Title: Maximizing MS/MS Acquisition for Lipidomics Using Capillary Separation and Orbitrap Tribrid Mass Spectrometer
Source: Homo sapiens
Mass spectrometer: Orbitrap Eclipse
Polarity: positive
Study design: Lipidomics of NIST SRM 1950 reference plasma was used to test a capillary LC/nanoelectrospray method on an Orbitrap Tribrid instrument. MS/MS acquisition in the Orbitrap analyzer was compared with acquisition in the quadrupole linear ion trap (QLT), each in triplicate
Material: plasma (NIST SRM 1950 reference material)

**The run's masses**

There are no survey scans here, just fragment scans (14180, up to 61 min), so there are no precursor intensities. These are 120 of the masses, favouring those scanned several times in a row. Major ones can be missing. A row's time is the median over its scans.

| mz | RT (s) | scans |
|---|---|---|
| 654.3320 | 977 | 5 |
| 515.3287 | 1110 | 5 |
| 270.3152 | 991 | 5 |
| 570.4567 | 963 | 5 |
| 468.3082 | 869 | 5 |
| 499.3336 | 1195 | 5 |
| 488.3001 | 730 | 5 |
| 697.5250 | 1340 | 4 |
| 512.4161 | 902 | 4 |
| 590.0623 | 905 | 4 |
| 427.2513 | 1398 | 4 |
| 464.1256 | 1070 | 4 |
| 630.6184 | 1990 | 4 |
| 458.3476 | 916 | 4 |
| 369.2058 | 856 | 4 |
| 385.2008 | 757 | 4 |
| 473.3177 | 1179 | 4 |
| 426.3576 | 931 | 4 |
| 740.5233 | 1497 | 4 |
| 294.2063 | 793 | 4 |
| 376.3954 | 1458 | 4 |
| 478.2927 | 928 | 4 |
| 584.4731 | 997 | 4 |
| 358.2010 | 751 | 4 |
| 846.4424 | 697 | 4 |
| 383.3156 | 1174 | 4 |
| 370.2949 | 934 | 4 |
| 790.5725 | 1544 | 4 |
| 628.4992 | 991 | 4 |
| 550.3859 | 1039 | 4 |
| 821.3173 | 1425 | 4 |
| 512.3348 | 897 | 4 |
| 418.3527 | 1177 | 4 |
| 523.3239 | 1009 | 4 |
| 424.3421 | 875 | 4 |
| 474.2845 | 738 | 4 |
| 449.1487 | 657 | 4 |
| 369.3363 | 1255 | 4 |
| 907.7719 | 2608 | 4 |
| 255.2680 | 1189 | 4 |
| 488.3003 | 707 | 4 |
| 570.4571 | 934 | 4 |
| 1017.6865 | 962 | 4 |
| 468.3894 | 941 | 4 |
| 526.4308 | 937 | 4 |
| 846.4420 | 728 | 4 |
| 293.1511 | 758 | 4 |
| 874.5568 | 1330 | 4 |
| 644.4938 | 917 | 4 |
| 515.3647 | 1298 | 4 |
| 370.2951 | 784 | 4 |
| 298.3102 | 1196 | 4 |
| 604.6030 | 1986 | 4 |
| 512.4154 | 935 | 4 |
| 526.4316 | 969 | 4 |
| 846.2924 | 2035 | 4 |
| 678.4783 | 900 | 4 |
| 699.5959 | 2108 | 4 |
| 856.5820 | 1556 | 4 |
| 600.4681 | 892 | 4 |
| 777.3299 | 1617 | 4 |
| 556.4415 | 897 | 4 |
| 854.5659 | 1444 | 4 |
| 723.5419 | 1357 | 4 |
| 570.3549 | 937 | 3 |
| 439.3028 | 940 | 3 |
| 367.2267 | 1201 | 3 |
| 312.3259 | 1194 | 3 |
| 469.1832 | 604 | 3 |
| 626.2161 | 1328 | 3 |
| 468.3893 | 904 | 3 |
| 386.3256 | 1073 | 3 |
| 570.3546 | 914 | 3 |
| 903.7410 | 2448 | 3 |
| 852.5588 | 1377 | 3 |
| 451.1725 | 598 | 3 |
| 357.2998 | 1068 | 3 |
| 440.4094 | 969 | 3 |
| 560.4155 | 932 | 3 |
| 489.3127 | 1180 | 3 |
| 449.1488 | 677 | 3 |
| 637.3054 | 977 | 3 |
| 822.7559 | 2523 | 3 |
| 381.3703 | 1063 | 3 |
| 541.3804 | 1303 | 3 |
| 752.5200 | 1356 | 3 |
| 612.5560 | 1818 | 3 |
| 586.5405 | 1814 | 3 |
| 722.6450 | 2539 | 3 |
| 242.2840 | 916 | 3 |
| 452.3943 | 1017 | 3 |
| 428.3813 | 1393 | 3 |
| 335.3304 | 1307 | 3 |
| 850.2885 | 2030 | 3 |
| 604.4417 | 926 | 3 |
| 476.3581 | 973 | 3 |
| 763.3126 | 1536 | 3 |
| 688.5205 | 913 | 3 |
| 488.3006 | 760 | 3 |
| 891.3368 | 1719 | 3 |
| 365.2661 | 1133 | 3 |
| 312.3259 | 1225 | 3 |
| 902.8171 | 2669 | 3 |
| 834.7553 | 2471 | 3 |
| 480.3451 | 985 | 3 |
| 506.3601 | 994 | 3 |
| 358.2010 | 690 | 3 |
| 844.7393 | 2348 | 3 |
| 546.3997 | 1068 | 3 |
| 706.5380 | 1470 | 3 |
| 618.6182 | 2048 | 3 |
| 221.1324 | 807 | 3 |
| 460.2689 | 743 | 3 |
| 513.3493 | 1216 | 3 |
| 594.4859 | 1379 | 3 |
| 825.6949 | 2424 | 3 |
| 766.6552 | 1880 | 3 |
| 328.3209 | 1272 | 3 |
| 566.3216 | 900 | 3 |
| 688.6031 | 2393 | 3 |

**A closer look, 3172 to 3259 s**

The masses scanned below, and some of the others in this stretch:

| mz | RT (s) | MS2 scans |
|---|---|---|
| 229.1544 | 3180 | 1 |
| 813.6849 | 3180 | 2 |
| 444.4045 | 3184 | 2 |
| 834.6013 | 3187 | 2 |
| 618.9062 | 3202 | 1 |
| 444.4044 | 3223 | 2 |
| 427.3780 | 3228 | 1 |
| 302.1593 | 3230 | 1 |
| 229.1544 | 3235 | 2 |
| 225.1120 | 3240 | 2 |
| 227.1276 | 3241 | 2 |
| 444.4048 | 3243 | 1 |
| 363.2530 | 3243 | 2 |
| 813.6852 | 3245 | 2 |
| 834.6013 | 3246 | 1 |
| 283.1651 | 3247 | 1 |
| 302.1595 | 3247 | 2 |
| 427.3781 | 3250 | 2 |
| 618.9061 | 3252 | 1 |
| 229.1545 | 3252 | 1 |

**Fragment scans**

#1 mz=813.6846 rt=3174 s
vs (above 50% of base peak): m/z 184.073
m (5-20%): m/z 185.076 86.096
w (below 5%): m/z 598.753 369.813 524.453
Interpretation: [M+H]+ of SM 42:2;O2, C47H93N2O6P (rule-based lipid annotation).
Peaks: 86.096: C5H12N+ | 184.073: C5H15NO4P+

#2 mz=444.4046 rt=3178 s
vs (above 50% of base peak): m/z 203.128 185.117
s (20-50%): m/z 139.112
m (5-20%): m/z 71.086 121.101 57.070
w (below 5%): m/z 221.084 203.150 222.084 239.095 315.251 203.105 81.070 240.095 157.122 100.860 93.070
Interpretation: The ion is C26H54NO4+.
Peaks: 57.070: C4H9+ | 71.086: C5H11+ | 121.101: C9H13+ | 139.112: C9H15O+ | 185.117: C10H17O3+ | 203.128: C10H19O4+

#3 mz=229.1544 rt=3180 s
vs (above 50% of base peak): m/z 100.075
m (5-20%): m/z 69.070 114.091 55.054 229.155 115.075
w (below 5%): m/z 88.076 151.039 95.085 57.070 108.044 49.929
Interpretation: Tentative composition C11H21N2O3+.
Peaks: 55.054: C4H7+ | 69.070: C5H9+ | 88.076: C4H10NO+ | 100.075: C5H10NO+ | 114.091: C6H12NO+ | 115.075: C6H11O2+ | 229.155: precursor

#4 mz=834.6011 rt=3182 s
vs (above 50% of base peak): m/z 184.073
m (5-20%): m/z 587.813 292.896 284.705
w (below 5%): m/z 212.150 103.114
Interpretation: phosphatidylcholine; PC 40:6; C48H84NO8P; [M+H]+. Sum composition; the individual chains are not resolved.
Peaks: 184.073: C5H15NO4P+

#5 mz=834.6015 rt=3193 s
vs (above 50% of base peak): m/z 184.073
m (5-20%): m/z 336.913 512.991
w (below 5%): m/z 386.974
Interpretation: Ion C48H85NO8P+, likely [M+H]+ of C48H84NO8P; structure open.
Peaks: 184.073: C5H15NO4P+

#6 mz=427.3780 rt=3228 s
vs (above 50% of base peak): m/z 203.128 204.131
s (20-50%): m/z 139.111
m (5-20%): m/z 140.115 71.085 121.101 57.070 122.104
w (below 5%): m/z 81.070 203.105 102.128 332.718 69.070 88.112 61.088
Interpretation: Ion C26H51O4+, likely [M+H]+ of C26H50O4; structure open.
Peaks: 57.070: C4H9+ | 71.085: C5H11+ | 121.101: C9H13+ | 139.111: C9H15O+ | 203.128: C10H19O4+

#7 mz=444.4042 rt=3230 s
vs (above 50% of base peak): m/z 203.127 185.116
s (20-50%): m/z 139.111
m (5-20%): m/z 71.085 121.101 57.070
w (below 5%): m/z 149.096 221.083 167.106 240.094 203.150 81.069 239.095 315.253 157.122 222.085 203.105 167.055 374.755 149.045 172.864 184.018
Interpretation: Ion C26H54NO4+, likely [M+NH4]+ of C26H50O4; structure open.
Ranked candidates for C26H50O4 [M+NH4]+: 0.22 bis (2ethylhexyl) sebacate, CCCCC(CC)COC(=O)CCCCCCCCC(=O)OCC(CC)CCCC | 0.08 Dioctyl sebacate, CCCCCCCCOC(=O)CCCCCCCCC(=O)OCCCCCCCC | 0.70 not listed
Peaks: 57.070: C4H9+ | 71.085: C5H11+ | 121.101: C9H13+ | 139.111: C9H15O+ | 185.116: C10H17O3+ | 203.127: C10H19O4+

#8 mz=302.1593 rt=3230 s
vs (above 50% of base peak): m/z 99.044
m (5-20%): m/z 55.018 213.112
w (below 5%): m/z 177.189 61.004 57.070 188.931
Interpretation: Ion C14H24NO6+, likely [M+NH4]+ of C14H20O6; structure open.
Peaks: 55.018: C3H3O+ | 57.070: C4H9+ | 99.044: C5H7O2+ | 213.112: C11H17O4+ (loss of C3H7NO2)

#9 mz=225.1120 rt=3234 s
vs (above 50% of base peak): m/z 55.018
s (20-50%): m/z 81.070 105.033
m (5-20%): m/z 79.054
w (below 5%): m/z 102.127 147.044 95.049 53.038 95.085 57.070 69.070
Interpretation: The ion is C12H17O4+.
Peaks: 55.018: C3H3O+ | 79.054: C6H7+ | 81.070: C6H9+ | 105.033: C7H5O+

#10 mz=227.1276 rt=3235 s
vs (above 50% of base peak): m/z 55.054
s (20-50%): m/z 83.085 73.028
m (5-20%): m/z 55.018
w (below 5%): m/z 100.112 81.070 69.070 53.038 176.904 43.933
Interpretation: Ion C12H19O4+, likely [M+H]+ of C12H18O4; structure open.
Ranked candidates for C12H18O4 [M+H]+: 0.49 1,6-Bis(acryloyloxy)hexane, C=CC(=O)OCCCCCCOC(=O)C=C | 0.07 (3-methyl-5-prop-2-enoyloxypentyl) prop-2-enoate, C=CC(=O)OCCC(C)CCOC(=O)C=C | 0.04 2-prop-2-enoyloxyhexyl prop-2-enoate, C=CC(=O)OCC(CCCC)OC(=O)C=C | 0.04 5-prop-2-enoyloxyhexyl prop-2-enoate, C=CC(=O)OCCCCC(C)OC(=O)C=C | 0.36 not listed
Peaks: 55.018: C3H3O+ | 55.054: C4H7+ | 73.028: C3H5O2+ | 83.085: C6H11+

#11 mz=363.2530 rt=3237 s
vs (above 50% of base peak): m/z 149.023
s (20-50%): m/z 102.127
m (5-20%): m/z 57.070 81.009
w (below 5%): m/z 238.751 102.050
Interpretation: The ion is C22H35O4+.
Ranked candidates for C22H34O4 [M+H]+: 0.17 Diisoheptyl phthalate, CC(C)CCCCOC(=O)c1ccccc1C(=O)OCCCCC(C)C | 0.16 Diheptyl phthalate, CCCCCCCOC(=O)c1ccccc1C(=O)OCCCCCCC | 0.04 2-tetradecoxycarbonylbenzoic acid, CCCCCCCCCCCCCCOC(=O)c1ccccc1C(=O)O | 0.04 Hexyl octyl phthalate, CCCCCCCCOC(=O)c1ccccc1C(=O)OCCCCCC | 0.04 2-O-nonyl 1-O-pentyl benzene-1,2-dicarboxylate, CCCCCCCCCOC(=O)c1ccccc1C(=O)OCCCCC | 0.55 not listed
Peaks: 57.070: C4H9+ | 149.023: C8H5O3+

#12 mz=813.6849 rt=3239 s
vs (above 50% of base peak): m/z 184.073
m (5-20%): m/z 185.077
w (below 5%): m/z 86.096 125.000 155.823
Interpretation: Level 3: SM 42:2;O2 | C47H93N2O6P | [M+H]+.
Peaks: 184.073: C5H15NO4P+

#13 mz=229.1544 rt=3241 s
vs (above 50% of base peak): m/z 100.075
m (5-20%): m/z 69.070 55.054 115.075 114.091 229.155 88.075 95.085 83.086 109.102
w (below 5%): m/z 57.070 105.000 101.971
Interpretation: Tentative composition C11H21N2O3+.
Peaks: 55.054: C4H7+ | 57.070: C4H9+ | 69.070: C5H9+ | 83.086: C6H11+ | 88.075: C4H10NO+ | 95.085: C7H11+ | 100.075: C5H10NO+ | 109.102: C8H13+ | 114.091: C6H12NO+ | 115.075: C6H11O2+ | 229.155: precursor

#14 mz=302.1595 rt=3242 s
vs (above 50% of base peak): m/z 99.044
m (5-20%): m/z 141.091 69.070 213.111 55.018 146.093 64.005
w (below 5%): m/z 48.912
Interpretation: Ion C14H24NO6+, likely [M+NH4]+ of C14H20O6; structure open.
Peaks: 55.018: C3H3O+ | 69.070: C5H9+ | 99.044: C5H7O2+ | 141.091: C8H13O2+ | 213.111: C11H17O4+ (loss of C3H7NO2)

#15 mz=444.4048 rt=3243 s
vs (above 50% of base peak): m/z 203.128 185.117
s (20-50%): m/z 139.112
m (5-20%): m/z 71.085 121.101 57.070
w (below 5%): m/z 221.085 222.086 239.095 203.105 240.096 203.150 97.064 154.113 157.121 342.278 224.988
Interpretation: The ion is C26H54NO4+.
Peaks: 57.070: C4H9+ | 71.085: C5H11+ | 121.101: C9H13+ | 139.112: C9H15O+ | 185.117: C10H17O3+ | 203.128: C10H19O4+

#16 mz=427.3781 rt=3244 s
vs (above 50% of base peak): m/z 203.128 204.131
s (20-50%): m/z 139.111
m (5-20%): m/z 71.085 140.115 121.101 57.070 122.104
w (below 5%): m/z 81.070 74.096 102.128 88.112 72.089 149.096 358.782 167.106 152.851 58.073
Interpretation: Ion C26H51O4+, likely [M+H]+ of C26H50O4; structure open.
Peaks: 57.070: C4H9+ | 71.085: C5H11+ | 81.070: C6H9+ | 121.101: C9H13+ | 139.111: C9H15O+ | 203.128: C10H19O4+

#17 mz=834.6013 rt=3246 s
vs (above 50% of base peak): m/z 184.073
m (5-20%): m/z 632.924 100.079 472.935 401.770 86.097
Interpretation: phosphatidylcholine; PC 40:6; C48H84NO8P; [M+H]+.
Peaks: 86.097: C5H12N+ | 184.073: C5H15NO4P+

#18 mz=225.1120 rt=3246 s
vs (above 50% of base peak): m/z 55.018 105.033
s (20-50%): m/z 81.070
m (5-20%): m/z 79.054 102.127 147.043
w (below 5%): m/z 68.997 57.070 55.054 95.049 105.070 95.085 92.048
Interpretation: The ion is C12H17O4+.
Peaks: 55.018: C3H3O+ | 79.054: C6H7+ | 81.070: C6H9+ | 105.033: C7H5O+ | 147.043: C9H7O2+

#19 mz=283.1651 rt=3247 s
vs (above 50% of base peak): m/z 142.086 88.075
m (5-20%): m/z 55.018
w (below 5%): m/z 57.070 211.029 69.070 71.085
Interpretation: Tentative composition C14H23N2O4+.
Peaks: 55.018: C3H3O+ | 88.075: C4H10NO+ | 142.086: C7H12NO2+

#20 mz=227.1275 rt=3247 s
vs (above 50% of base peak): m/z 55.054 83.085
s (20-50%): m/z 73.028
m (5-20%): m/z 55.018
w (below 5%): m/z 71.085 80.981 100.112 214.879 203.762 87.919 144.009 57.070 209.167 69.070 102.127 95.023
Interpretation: Ion C12H19O4+, likely [M+H]+ of C12H18O4; structure open.
Ranked candidates for C12H18O4 [M+H]+: 0.49 1,6-Bis(acryloyloxy)hexane, C=CC(=O)OCCCCCCOC(=O)C=C | 0.07 (3-methyl-5-prop-2-enoyloxypentyl) prop-2-enoate, C=CC(=O)OCCC(C)CCOC(=O)C=C | 0.04 2-prop-2-enoyloxyhexyl prop-2-enoate, C=CC(=O)OCC(CCCC)OC(=O)C=C | 0.04 5-prop-2-enoyloxyhexyl prop-2-enoate, C=CC(=O)OCCCCC(C)OC(=O)C=C | 0.36 not listed
Peaks: 55.018: C3H3O+ | 55.054: C4H7+ | 73.028: C3H5O2+ | 83.085: C6H11+

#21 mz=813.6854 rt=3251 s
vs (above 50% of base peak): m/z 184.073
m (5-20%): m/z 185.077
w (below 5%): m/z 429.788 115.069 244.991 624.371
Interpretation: Lipid: SM 42:2;O2 (C47H93N2O6P, [M+H]+).
Peaks: 184.073: C5H15NO4P+

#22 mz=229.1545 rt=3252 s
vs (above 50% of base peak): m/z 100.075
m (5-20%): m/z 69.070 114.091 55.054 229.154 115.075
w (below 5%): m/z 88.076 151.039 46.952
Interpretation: Tentative composition C11H21N2O3+.
Peaks: 55.054: C4H7+ | 69.070: C5H9+ | 88.076: C4H10NO+ | 100.075: C5H10NO+ | 114.091: C6H12NO+ | 115.075: C6H11O2+ | 229.154: precursor

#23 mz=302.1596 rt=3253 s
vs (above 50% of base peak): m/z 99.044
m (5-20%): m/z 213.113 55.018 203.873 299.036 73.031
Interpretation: Ion C14H24NO6+, likely [M+NH4]+ of C14H20O6; structure open.
Peaks: 55.018: C3H3O+ | 99.044: C5H7O2+

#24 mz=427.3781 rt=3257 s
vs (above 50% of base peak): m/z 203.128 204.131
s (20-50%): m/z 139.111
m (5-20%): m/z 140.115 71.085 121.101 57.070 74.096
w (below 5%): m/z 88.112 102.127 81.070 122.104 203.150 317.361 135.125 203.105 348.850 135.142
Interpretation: Ion C26H51O4+, likely [M+H]+ of C26H50O4; structure open.
Peaks: 57.070: C4H9+ | 71.085: C5H11+ | 121.101: C9H13+ | 139.111: C9H15O+ | 203.128: C10H19O4+

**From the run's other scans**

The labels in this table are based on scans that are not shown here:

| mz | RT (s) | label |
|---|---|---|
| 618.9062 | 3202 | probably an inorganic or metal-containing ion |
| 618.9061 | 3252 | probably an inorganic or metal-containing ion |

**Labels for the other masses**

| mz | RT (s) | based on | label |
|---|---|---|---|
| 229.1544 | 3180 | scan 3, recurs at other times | tentatively C11H21N2O3+ (perhaps background, or a peak's tail) |
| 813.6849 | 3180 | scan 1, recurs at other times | SM 42:2;O2, C47H93N2O6P [M+H]+ (perhaps background, or a peak's tail) |
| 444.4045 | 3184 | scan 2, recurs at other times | C26H54NO4+ (perhaps background, or a peak's tail) |
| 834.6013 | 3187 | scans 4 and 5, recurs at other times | PC 40:6, C48H84NO8P [M+H]+ (perhaps background, or a peak's tail) |
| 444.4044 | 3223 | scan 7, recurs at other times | probably C26H50O4 [M+NH4]+ (perhaps background, or a peak's tail) |
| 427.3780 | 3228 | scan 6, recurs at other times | probably C26H50O4 [M+H]+ (perhaps background, or a peak's tail) |
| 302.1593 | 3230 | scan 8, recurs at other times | probably C14H20O6 [M+NH4]+ (perhaps background, or a peak's tail) |
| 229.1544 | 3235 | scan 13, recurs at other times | tentatively C11H21N2O3+ (perhaps background, or a peak's tail) |
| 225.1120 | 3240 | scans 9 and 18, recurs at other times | C12H17O4+ (perhaps background, or a peak's tail) |
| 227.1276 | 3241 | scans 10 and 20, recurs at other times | probably C12H18O4 [M+H]+ (perhaps background, or a peak's tail) |
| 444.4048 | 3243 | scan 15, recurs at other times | C26H54NO4+ (perhaps background, or a peak's tail) |
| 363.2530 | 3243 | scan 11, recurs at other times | C22H35O4+ (perhaps background, or a peak's tail) |
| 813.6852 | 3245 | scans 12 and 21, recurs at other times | SM 42:2;O2, C47H93N2O6P [M+H]+ (perhaps background, or a peak's tail) |
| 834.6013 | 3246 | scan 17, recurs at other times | PC 40:6, C48H84NO8P [M+H]+ (perhaps background, or a peak's tail) |
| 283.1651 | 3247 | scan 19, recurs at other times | tentatively C14H23N2O4+ (perhaps background, or a peak's tail) |
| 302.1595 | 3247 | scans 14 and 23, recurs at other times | probably C14H20O6 [M+NH4]+ (perhaps background, or a peak's tail) |
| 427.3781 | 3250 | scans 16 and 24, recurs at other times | probably C26H50O4 [M+H]+ (perhaps background, or a peak's tail) |
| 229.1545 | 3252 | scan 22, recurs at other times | tentatively C11H21N2O3+ (perhaps background, or a peak's tail) |